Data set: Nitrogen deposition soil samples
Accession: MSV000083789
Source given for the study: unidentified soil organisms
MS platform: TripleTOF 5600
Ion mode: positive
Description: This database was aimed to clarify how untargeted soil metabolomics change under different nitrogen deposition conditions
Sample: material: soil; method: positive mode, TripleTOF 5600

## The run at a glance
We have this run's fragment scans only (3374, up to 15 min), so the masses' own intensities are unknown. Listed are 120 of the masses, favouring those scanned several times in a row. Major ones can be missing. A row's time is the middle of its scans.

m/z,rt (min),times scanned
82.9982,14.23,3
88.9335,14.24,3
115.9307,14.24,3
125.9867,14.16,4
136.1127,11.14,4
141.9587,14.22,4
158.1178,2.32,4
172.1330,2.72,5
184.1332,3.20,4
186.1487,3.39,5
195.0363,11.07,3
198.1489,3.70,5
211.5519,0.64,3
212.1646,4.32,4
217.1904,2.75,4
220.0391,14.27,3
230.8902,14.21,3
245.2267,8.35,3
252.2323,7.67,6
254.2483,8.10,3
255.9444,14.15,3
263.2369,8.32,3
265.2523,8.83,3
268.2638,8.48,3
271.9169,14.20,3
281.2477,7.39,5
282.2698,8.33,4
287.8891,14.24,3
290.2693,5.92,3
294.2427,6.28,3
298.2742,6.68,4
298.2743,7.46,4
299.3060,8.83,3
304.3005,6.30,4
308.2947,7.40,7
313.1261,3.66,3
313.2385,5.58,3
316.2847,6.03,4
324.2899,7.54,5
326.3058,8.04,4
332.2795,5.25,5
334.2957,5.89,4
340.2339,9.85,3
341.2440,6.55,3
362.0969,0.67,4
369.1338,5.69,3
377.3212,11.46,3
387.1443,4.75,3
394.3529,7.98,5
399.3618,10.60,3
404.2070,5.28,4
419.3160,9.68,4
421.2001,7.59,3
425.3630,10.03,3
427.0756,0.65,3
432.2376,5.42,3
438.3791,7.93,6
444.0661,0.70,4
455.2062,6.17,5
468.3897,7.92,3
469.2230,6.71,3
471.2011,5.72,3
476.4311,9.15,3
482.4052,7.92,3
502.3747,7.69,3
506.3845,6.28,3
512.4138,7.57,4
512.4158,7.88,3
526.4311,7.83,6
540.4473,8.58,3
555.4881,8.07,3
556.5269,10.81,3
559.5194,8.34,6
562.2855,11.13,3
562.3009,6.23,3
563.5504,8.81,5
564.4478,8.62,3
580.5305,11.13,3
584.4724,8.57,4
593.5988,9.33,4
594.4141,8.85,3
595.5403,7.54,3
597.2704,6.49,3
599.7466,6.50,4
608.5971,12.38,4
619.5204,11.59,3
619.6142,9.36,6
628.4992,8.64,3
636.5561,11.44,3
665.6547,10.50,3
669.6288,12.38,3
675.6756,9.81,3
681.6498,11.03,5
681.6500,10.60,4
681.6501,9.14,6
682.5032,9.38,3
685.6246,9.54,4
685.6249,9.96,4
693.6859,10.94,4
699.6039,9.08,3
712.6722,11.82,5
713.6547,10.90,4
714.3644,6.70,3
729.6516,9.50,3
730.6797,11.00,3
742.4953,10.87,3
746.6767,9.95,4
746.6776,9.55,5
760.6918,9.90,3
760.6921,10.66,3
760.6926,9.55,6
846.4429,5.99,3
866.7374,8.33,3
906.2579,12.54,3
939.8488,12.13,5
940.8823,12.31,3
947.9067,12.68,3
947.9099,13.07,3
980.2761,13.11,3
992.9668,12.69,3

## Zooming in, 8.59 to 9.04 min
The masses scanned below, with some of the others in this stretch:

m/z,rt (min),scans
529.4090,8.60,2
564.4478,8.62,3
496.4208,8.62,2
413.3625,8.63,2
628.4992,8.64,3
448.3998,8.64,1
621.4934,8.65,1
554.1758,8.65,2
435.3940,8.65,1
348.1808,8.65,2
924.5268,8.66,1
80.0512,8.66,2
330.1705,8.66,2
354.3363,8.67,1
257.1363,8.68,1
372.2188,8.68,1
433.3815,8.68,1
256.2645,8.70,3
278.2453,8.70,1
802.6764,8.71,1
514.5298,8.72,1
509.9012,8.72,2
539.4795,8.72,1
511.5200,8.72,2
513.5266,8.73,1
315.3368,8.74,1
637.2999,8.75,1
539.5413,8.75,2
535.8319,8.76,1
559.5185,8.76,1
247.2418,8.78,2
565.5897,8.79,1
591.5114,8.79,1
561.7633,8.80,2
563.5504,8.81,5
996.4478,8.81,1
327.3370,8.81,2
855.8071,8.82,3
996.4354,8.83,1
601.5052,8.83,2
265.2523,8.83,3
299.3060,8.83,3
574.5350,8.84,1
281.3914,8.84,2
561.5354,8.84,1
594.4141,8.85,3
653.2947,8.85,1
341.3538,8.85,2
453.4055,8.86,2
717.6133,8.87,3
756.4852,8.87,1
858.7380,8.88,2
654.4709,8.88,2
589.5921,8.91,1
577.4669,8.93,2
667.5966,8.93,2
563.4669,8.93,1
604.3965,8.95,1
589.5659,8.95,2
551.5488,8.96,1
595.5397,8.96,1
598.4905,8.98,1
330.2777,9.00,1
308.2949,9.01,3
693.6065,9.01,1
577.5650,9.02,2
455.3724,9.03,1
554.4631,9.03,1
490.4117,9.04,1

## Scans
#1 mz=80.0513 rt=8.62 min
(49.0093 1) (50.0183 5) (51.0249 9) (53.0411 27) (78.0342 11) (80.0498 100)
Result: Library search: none. No formula scored well. Precursor loses HCN to 53.0411. Small ions: 78.0342 C5H4N+.

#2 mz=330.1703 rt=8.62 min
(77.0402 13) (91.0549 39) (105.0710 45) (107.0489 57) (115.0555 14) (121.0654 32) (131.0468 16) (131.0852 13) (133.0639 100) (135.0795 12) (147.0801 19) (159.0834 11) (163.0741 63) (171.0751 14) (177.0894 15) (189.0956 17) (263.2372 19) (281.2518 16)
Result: Tentatively c1cc(OCC2CO2)ccc1Cc1ccc(OCC2CO2)cc1 or a related isomer (C19H20O4, [M+NH4]+).
Possible structures for C19H20O4 [M+NH4]+ (probability):
- c1cc(OCC2CO2)ccc1Cc1ccc(OCC2CO2)cc1 0.30
- c1ccc(OCC2CO2)c(Cc2ccccc2OCC2CO2)c1 0.12
- c1ccc(OCC2CO2)c(Cc2ccc(OCC3CO3)cc2)c1 0.07
- none of these 0.51
Peak assignments:
- 77.0402: C6H5+
- 91.0549: C7H7+
- 105.0710: C8H9+
- 107.0489: C7H7O+
- 115.0555: C9H7+
- 121.0654: C8H9O+
- 131.0852: C10H11+
- 133.0639: C9H9O+
- 135.0795: C9H11O+
- 147.0801: C10H11O+
- 163.0741: C10H11O2+
- 177.0894: C11H13O2+

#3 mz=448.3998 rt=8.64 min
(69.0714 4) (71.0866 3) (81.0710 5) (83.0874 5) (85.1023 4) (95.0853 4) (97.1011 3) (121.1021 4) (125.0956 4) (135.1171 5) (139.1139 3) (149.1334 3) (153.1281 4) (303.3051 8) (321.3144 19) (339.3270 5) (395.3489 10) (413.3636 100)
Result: A weak lead: MG 22:0;O, C25H50O5, [M+NH4]+.
Peak assignments:
- 81.0710: C6H9+
- 135.1171: C10H15+
- 303.3051: C22H39+
- 321.3144: C22H41O+
- 339.3270: C22H43O2+
- 395.3489: C25H47O3+ (loss of 2 H2O + NH3)
- 413.3636: C25H49O4+ (loss of H2O + NH3)

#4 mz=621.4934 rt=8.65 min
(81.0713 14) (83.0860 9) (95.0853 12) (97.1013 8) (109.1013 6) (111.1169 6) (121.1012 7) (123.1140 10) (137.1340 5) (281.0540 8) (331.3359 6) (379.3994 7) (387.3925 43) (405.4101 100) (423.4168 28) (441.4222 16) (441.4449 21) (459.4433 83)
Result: The ion is C34H69O9+.

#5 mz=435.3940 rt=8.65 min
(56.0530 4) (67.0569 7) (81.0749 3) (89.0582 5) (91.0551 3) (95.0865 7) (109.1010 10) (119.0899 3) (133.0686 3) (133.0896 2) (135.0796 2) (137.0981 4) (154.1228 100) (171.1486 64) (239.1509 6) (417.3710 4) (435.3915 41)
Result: The ion is C27H51N2O2+.
Peak assignments:
- 95.0865: C7H11+
- 109.1010: C8H13+
- 154.1228: C9H16NO+
- 171.1486: C9H19N2O+
- 435.3915: precursor

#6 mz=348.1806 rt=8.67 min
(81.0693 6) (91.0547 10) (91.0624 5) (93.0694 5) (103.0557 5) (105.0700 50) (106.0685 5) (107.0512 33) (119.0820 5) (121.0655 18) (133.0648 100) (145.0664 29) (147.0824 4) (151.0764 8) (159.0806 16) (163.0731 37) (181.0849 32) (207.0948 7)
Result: Ion C19H26NO5+, likely [M+NH4]+ of C19H22O5; structure open.
Possible structures for C19H22O5 [M+NH4]+ (probability):
- OCC(O)COc1ccc(Cc2ccc(OCC3CO3)cc2)cc1 0.14
- OCC(O)COc1ccccc1Cc1ccccc1OCC1CO1 0.06
- OCC(O)COc1ccccc1Cc1ccc(OCC2CO2)cc1 0.05
- none of these 0.75
Peak assignments:
- 81.0693: C6H9+
- 91.0547: C7H7+
- 93.0694: C7H9+
- 103.0557: C8H7+
- 105.0700: C8H9+
- 121.0655: C8H9O+
- 133.0648: C9H9O+
- 145.0664: C10H9O+
- 151.0764: C9H11O2+
- 159.0806: C11H11O+
- 181.0849: C10H13O3+

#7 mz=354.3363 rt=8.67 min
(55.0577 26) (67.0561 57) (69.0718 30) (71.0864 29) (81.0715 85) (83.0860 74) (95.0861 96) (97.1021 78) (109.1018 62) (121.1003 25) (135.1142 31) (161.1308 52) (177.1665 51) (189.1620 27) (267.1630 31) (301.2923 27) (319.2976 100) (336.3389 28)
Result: A weak lead: FA 22:2, C22H40O2, [M+NH4]+. A better scan would help confirm this.
Peak assignments:
- 71.0864: C5H11+
- 83.0860: C6H11+
- 95.0861: C7H11+
- 97.1021: C7H13+
- 109.1018: C8H13+
- 121.1003: C9H13+
- 189.1620: C14H21+
- 319.2976: C22H39O+ (loss of H2O + NH3)

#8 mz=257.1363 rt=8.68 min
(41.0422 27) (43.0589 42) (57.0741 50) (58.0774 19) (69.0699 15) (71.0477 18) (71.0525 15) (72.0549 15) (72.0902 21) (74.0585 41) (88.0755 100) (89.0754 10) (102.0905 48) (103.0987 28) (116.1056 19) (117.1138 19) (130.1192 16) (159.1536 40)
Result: The ion is C11H22NaO5+. This ion alone may not settle the call.

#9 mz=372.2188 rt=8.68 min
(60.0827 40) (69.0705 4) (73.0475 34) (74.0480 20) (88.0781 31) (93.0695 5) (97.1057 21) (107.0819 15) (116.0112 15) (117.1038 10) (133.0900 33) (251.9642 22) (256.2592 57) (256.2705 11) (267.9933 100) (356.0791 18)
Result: Tentative composition C22H30NO4+. This ion alone may not settle the call. Some main peaks are unassigned, so the spectrum may be mixed.

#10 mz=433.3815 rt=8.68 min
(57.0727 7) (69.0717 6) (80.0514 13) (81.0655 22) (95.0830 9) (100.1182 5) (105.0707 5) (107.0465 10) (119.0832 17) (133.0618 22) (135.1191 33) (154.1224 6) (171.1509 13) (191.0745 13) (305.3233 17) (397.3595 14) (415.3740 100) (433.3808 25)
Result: Tentative composition C25H51O5+. What was isolated is the M+2 isotope of that ion.

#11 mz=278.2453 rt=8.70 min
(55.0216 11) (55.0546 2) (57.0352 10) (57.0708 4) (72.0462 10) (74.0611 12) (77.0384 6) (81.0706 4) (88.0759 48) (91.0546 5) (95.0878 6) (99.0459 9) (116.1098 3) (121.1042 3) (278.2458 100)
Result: Tentatively Palmitamide, CCCCCCCCCCCCCCCC(N)=O or a related isomer (C16H33NO, [M+Na]+).
Possible structures for C16H33NO [M+Na]+ (probability):
- Palmitamide, CCCCCCCCCCCCCCCC(N)=O 0.39
- none of these 0.61
Peak assignments:
- 55.0546: C4H7+
- 57.0708: C4H9+
- 74.0611: C3H8NO+
- 81.0706: C6H9+
- 88.0759: C4H10NO+
- 278.2458: precursor

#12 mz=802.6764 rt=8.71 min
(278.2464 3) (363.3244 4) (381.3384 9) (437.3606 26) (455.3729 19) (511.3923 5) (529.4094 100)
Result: Ion C46H92NO9+, likely [M+NH4]+ of C46H88O9; structure open.
Peak assignments:
- 381.3384: C24H45O3+
- 437.3606: C27H49O4+
- 455.3729: C27H51O5+
- 529.4094: C30H57O7+

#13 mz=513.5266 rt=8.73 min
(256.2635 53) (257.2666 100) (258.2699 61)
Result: The ion is C32H67N2O2+. What was isolated is the M+2 isotope of that ion.

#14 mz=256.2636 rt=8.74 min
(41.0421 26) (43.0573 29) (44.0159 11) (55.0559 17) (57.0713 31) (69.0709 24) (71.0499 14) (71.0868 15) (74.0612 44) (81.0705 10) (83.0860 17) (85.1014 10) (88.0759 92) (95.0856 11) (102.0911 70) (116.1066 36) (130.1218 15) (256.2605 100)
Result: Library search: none. Formula candidates: C16H34NO+, score 0.90. Top candidate: [M+H]+ of C16H33NO. Under C16H34NO+: fragments: 130.1218 C7H16NO+, 116.1066 C6H14NO+, 102.0911 C5H12NO+, 95.0856 C7H11+, 88.0759 C4H10NO+, 85.1014 C6H13+, 83.0860 C6H11+, 81.0705 C6H9+, 74.0612 C3H8NO+, 71.0868 C5H11+, 71.0499 C4H7O+, 69.0709 C5H9+, 57.0713 C4H9+.

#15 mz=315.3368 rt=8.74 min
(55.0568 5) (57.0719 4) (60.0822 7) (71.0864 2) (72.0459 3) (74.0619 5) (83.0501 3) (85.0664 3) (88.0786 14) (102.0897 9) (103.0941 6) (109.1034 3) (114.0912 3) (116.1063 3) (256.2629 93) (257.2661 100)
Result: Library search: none. No formula scored well. Precursor loses C3H9N to 256.2629. Small ions: 60.0822 C3H10N+.

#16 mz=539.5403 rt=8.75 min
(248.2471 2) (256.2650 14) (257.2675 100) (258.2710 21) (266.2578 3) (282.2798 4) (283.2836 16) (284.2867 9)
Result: Tentative composition C34H69N2O2+. What was isolated is the M+2 isotope of that ion.

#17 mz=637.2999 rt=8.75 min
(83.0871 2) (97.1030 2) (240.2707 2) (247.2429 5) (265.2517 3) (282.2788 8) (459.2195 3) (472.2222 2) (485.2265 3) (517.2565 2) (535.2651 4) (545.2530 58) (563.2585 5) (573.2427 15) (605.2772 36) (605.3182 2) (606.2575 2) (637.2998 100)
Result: Ion C37H41N4O6+, likely [M+H]+ of C37H40N4O6; structure open. Likely class: Tetrapyrroles and derivatives.
Possible structures for C37H40N4O6 [M+H]+ (probability):
- C=Cc1c(C)c2cc3nc(c(CC(=O)OC)c4nc(cc5[nH]c(cc1[nH]2)c(C)c5CC)C(C)=C4C(=O)OC)C(=CCC(=O)OC)C3C 0.26
- C=Cc1c(C)c2cc3nc(c(CCC(=O)OC)c4nc(cc5[nH]c(cc1[nH]2)c(C)c5CC)C(C)=C4C(=O)OC)C(CCC(=O)O)=C3C 0.03
- none of these 0.71
Peak assignments:
- 247.2429: C18H31+
- 485.2265: C33H29N2O2+
- 545.2530: C34H33N4O3+ (loss of C3H8O3)
- 563.2585: C35H35N2O5+ (loss of C2H6N2O)
- 573.2427: C36H33N2O5+
- 605.2772: C36H37N4O5+ (loss of CH4O)
- 637.2998: precursor

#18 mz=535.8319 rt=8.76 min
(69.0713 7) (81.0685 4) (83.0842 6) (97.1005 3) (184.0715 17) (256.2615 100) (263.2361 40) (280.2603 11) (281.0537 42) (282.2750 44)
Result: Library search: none. No formula scored well. Small ions: 83.0842 C6H11+, 69.0713 C5H9+.

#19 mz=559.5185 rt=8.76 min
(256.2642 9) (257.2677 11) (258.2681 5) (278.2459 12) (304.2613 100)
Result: Ion C34H68N2NaO2+, likely [M+Na]+ of C34H68N2O2; structure open. This ion alone may not settle the call.
Peak assignments:
- 256.2642: C16H34NO+

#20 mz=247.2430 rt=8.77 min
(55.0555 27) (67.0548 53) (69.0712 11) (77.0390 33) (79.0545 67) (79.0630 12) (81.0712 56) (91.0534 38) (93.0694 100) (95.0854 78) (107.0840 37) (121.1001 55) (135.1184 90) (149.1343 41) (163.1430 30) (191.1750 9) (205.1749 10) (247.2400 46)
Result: The ion is C18H31+.
Peak assignments:
- 55.0555: C4H7+
- 67.0548: C5H7+
- 69.0712: C5H9+
- 77.0390: C6H5+
- 79.0545: C6H7+
- 81.0712: C6H9+
- 91.0534: C7H7+
- 93.0694: C7H9+
- 95.0854: C7H11+
- 107.0840: C8H11+
- 121.1001: C9H13+
- 135.1184: C10H15+
- 247.2400: precursor

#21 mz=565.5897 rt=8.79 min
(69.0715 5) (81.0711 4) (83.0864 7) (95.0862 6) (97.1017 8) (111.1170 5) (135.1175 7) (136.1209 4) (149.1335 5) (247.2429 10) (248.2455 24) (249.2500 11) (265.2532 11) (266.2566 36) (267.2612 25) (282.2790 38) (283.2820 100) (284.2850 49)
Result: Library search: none. No formula scored well. Small ions: 149.1335 C11H17+, 135.1175 C10H15+, 111.1170 C8H15+, 97.1017 C7H13+, 95.0862 C7H11+, 83.0864 C6H11+.

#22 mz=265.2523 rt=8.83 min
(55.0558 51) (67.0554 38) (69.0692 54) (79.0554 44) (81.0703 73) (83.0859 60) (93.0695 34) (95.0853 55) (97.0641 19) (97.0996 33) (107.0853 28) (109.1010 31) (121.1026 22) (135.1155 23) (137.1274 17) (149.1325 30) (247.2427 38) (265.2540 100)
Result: The ion is C18H33O+.
Peak assignments:
- 55.0558: C4H7+
- 67.0554: C5H7+
- 69.0692: C5H9+
- 79.0554: C6H7+
- 81.0703: C6H9+
- 83.0859: C6H11+
- 93.0695: C7H9+
- 95.0853: C7H11+
- 97.0641: C6H9O+
- 107.0853: C8H11+
- 109.1010: C8H13+
- 121.1026: C9H13+
- 135.1155: C10H15+
- 149.1325: C11H17+
- 247.2427: C18H31+ (loss of H2O)
- 265.2540: precursor

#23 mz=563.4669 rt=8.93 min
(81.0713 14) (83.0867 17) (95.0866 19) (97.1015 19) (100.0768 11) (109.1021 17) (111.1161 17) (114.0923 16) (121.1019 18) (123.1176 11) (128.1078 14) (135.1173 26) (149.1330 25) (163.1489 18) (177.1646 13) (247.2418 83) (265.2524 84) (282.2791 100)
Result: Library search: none. No formula scored well. Small ions: 163.1489 C12H19+, 149.1330 C11H17+, 135.1173 C10H15+, 123.1176 C9H15+, 121.1019 C9H13+, 111.1161 C8H15+, 109.1021 C8H13+, 97.1015 C7H13+, 95.0866 C7H11+, 83.0867 C6H11+, 81.0713 C6H9+.

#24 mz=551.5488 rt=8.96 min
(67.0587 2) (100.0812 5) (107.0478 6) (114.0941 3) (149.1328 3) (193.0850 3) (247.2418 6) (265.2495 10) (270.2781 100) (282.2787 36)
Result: The ion is C35H71N2O2+.
Peak assignments:
- 107.0478: C7H7O+
- 247.2418: C18H31+
- 270.2781: C17H36NO+
- 282.2787: C18H36NO+

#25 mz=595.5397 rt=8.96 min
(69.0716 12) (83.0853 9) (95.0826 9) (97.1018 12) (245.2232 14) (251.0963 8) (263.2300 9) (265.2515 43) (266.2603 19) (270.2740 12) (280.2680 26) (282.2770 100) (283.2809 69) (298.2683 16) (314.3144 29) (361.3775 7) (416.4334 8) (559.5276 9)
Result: Tentative composition C36H71N2O4+.
Peak assignments:
- 83.0853: C6H11+
- 97.1018: C7H13+
- 245.2232: C13H29N2O2+
- 265.2515: C18H33O+
- 282.2770: C18H36NO+

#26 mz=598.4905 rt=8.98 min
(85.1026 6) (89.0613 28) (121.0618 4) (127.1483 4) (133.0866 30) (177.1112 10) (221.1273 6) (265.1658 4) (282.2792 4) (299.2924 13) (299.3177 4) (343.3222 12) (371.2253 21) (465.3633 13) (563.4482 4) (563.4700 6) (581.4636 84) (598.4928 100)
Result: Ion C31H68NO9+, likely [M+NH4]+ of C31H64O9; structure open.
Possible structures for C31H64O9 [M+NH4]+ (probability):
- CCCCCCCCCCCCCCCOCCOCCOCCOCCOCCOCCOCCOCCO 0.49
- CC(C)CCCC(C)CCCC(C)CCOCCOCCOCCOCCOCCOCCOCCOCCO 0.05
- none of these 0.46
Peak assignments:
- 85.1026: C6H13+
- 127.1483: C9H19+
- 265.1658: C12H25O6+
- 282.2792: C18H36NO+
- 299.2924: C19H39O2+
- 371.2253: C16H35O9+
- 563.4482: C31H63O8+ (loss of H2O + NH3)
- 581.4636: C31H65O9+ (loss of NH3)
- 598.4928: precursor

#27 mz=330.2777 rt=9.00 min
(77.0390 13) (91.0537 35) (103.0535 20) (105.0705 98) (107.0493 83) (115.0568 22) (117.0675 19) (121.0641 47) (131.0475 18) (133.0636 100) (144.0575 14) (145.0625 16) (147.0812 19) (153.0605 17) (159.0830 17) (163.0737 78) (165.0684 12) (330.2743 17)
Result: A weak lead: FA 20:2 amide, C20H37NO, [M+Na]+. This ion alone may not settle the call.
Peak assignments:
- 77.0390: C6H5+
- 91.0537: C7H7+
- 105.0705: C8H9+
- 107.0493: C7H7O+
- 121.0641: C8H9O+
- 131.0475: C7H8NaO+
- 145.0625: C8H10NaO+
- 330.2743: precursor

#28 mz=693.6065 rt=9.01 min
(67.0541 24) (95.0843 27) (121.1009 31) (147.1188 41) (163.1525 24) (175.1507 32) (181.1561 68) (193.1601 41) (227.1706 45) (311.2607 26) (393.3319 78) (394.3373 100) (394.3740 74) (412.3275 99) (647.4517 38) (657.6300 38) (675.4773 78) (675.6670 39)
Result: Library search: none. No formula scored well. Precursor loses HCl to 657.6300.

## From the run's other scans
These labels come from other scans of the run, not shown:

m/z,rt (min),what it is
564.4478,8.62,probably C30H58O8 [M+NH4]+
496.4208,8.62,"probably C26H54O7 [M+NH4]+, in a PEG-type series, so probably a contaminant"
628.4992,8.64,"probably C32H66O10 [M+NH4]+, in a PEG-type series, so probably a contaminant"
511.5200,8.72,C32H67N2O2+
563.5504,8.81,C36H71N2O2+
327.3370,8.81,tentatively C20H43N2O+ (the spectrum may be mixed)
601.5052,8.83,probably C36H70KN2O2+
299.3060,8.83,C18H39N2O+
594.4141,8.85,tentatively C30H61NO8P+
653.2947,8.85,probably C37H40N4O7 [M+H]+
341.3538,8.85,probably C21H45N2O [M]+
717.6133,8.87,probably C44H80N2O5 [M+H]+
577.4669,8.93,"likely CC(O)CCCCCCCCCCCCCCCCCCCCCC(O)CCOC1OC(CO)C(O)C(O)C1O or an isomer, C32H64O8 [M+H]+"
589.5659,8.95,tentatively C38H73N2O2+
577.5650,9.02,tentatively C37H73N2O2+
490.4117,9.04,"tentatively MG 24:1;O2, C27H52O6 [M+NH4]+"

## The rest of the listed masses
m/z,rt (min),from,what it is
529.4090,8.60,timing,probably [M+H-H2O]+ of the molecule that gives 564.4478 (C30H58O8)
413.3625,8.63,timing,probably [M+H-H2O]+ of the molecule that gives 448.3998 (tentatively MG 22:0;O)
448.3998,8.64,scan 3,"tentatively MG 22:0;O, C25H50O5 [M+NH4]+"
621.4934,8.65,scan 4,probably C34H69O9+
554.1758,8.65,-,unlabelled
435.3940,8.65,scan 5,C27H51N2O2+
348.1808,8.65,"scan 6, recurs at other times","probably C19H22O5 [M+NH4]+ (perhaps background, or a peak's tail)"
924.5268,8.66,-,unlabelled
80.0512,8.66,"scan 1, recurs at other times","unlabelled (perhaps background, or a peak's tail)"
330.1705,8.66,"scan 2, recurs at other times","tentatively c1cc(OCC2CO2)ccc1Cc1ccc(OCC2CO2)cc1 or an isomer, C19H20O4 [M+NH4]+, usually a lab contaminant (perhaps background, or a peak's tail)"
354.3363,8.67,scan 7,"tentatively FA 22:2, C22H40O2 [M+NH4]+"
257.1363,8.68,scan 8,probably C11H22NaO5+
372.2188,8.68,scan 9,tentatively C22H30NO4+ (the spectrum may be mixed)
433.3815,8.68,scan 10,perhaps an isotope peak of C25H51O5+
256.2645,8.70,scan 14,unlabelled
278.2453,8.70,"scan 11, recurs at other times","tentatively Palmitamide or an isomer, C16H33NO [M+Na]+, usually a lab contaminant (perhaps background, or a peak's tail)"
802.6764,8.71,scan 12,probably C46H88O9 [M+NH4]+
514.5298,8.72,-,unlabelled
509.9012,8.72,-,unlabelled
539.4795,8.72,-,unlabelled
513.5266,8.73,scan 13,perhaps an isotope peak of C32H67N2O2+
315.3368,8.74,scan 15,unlabelled
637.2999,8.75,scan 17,probably C37H40N4O6 [M+H]+
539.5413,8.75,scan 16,perhaps an isotope peak of C34H69N2O2+
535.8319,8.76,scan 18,unlabelled
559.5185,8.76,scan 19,probably C34H68N2O2 [M+Na]+
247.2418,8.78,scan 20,C18H31+
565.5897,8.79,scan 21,unlabelled
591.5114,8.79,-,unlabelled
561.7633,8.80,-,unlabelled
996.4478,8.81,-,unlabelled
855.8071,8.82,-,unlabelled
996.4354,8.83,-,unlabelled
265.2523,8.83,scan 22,C18H33O+
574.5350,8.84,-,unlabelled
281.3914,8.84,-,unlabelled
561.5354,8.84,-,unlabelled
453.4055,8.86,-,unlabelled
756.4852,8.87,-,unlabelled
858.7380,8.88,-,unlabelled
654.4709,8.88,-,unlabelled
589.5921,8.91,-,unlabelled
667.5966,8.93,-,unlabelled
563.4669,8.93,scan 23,unlabelled
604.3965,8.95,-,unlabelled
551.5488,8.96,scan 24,C35H71N2O2+
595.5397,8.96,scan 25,tentatively C36H71N2O4+
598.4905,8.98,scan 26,"probably C31H64O9 [M+NH4]+, in a PEG-type series, so probably a contaminant"
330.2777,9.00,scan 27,"tentatively FA 20:2 amide, C20H37NO [M+Na]+"
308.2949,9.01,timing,probably [M+H]+ of the molecule that gives 330.2777 (tentatively FA 20:2 amide)
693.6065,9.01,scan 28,unlabelled
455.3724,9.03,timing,probably [M+H-H2O]+ of the molecule that gives 490.4117 (tentatively MG 24:1;O2)
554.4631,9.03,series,"probably an ethoxylated polymer, one of a series with steps of C2H4O"

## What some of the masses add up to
- At 8.62 min, 2 masses probably come from one molecule, C30H58O8: 564.4478 [M+NH4]+ and 529.4090 [M+H-H2O]+.
- At 8.64 min, 2 masses probably come from one molecule, tentatively MG 22:0;O (C25H50O5): 448.3998 [M+NH4]+ and 413.3625 [M+H-H2O]+.
- At 9.00 min, 2 masses probably come from one molecule, tentatively FA 20:2 amide (C20H37NO): 330.2777 [M+Na]+ and 308.2949 [M+H]+.
- At 9.04 min, 2 masses probably come from one molecule, tentatively MG 24:1;O2 (C27H52O6): 490.4117 [M+NH4]+ and 455.3724 [M+H-H2O]+.